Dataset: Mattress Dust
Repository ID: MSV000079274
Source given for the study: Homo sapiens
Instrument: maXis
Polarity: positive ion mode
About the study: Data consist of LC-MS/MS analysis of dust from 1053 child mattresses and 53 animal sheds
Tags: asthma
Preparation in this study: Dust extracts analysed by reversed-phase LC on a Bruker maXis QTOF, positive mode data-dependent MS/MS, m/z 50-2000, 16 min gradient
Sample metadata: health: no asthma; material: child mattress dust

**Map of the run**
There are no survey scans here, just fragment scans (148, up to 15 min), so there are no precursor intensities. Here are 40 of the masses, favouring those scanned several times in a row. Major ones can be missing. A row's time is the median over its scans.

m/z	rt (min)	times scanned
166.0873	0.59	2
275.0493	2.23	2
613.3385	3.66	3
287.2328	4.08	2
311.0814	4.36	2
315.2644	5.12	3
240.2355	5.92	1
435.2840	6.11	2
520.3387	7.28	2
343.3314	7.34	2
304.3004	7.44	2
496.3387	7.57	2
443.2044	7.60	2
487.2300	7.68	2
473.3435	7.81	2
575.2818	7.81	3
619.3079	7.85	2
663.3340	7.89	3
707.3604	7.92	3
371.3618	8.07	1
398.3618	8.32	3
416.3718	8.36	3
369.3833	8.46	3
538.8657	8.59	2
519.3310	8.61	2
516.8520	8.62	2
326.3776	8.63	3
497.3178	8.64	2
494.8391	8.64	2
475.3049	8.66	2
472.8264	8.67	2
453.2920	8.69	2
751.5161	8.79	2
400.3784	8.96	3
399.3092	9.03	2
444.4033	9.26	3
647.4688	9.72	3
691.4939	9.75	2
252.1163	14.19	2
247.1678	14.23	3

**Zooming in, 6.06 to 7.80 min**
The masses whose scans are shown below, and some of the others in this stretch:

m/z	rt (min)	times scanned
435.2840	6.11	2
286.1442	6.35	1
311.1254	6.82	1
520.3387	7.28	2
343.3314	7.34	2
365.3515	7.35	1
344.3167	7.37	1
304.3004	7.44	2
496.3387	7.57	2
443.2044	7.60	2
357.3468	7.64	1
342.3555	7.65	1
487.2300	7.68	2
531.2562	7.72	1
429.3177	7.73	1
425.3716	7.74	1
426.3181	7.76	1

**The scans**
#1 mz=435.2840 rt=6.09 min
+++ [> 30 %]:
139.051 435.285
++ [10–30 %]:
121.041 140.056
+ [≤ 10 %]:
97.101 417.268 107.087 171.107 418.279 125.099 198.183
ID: C24H39N2O5+; most likely C24H38N2O5 as [M+H]+. No structure assigned. Confidence 0.83.
Possible structures for C24H38N2O5 [M+H]+ (probability):
O=C(O)CCCCCCCCCCCCCCCCC(=O)Nc1ncccc1C(=O)O (in silico): 11%
not listed: 89%
Peaks:
m/z 435.285 C24H39N2O5+ (precursor)
m/z 198.183 C12H24NO+
m/z 139.051 C6H7N2O2+
m/z 121.041 C6H5N2O+
m/z 107.087 C8H11+
m/z 97.101 C7H13+

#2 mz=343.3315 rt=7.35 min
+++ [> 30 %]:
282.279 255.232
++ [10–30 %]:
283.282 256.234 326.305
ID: C20H43N2O2+; most likely C20H42N2O2 as [M+H]+. No structure assigned. Confidence 0.96.
Peaks:
m/z 326.305 C20H40NO2+ loss of NH3
m/z 282.279 C18H36NO+ loss of C2H7NO
m/z 255.232 C16H31O2+ loss of C4H12N2

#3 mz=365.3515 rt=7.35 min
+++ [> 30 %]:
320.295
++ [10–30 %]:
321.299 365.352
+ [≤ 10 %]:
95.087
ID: [M+H]+ of C23H44N2O; a weak lead is N-[3-(dimethylamino)propyl]octadeca-9,12-dienamide, CCCCCC=CCC=CCCCCCCCC(=O)NCCCN(C)C or something close to it. Confidence 0.50. Likely class: Fatty Acyls.
Peaks:
m/z 365.352 C23H45N2O+ (precursor)
m/z 320.295 C21H38NO+ loss of C2H7N
m/z 95.087 C7H11+

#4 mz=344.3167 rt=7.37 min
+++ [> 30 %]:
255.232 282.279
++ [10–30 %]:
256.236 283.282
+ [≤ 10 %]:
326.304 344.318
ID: Best ion formula, uncertain: C20H42NO3+. Confidence 0.74.
Peaks:
m/z 344.318 C20H42NO3+ (precursor)
m/z 326.304 C20H40NO2+ loss of H2O
m/z 282.279 C18H36NO+ loss of C2H6O2
m/z 255.232 C16H31O2+ loss of C4H11NO

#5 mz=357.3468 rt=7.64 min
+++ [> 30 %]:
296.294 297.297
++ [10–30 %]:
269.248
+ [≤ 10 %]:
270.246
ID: Best ion formula, uncertain: C21H45N2O2+. Confidence 0.64.
Possible structures for C21H44N2O2 [M+H]+ (probability):
3-(hexadecanoylamino)-N,N-dimethylpropan-1-amine oxide, CCCCCCCCCCCCCCCC(=O)NCCC[N+](C)(C)[O-]: 23%
not listed: 77%
Peaks:
m/z 296.294 C19H38NO+ loss of C2H7NO
m/z 269.248 C17H33O2+ loss of C4H12N2

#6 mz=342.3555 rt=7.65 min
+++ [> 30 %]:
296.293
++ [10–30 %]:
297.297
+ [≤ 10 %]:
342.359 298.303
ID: [M+H]+ of C21H44N2O; a weak lead is N-[3-(dimethylamino)propyl]hexadecanamide, CCCCCCCCCCCCCCCC(=O)NCCCN(C)C or something close to it. The selected precursor is its M+1 isotope peak. Confidence 0.69.

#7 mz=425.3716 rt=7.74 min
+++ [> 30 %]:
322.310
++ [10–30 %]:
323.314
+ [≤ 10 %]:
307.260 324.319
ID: [M+H]+ of C25H48N2O3; a weak lead is CCCCCCCCC=CCCCCCCCC(=O)NCCC[N+](C)(C)CC(=O)[O-] or something close to it. Confidence 0.69.
Peaks:
m/z 322.310 C21H40NO+
m/z 307.260 C20H35O2+

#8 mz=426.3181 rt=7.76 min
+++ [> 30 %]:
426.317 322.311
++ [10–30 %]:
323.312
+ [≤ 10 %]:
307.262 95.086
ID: Best ion formula, uncertain: C22H45NNaO5+. This ion alone may not settle the call. Confidence 0.64.
Peaks:
m/z 426.317 C22H45NNaO5+ (precursor)
m/z 95.086 C7H11+

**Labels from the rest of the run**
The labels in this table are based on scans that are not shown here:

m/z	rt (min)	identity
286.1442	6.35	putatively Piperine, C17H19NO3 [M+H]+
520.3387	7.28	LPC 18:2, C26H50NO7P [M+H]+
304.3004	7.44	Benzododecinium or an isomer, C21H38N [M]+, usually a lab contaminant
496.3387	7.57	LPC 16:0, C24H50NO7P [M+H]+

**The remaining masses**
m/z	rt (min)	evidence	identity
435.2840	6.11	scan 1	probably C24H38N2O5 [M+H]+
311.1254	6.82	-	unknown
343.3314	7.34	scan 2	probably C20H42N2O2 [M+H]+
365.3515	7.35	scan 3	tentatively N-[3-(dimethylamino)propyl]octadeca-9,12-dienamide or an isomer, C23H44N2O [M+H]+
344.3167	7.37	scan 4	tentatively C20H42NO3+
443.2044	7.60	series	likely an ethoxylated polymer, one of a series 44.026 Da apart in neutral mass
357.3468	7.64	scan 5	tentatively C21H45N2O2+
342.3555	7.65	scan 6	perhaps an isotope peak of C21H45N2O+
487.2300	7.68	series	likely an ethoxylated polymer, one of a series 44.026 Da apart in neutral mass
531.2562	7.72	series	likely an ethoxylated polymer, one of a series 44.026 Da apart in neutral mass
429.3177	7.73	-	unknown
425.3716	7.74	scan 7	tentatively CCCCCCCCC=CCCCCCCCC(=O)NCCC[N+](C)(C)CC(=O)[O-] or an isomer, C25H48N2O3 [M+H]+, usually a lab contaminant
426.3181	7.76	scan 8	tentatively C22H45NNaO5+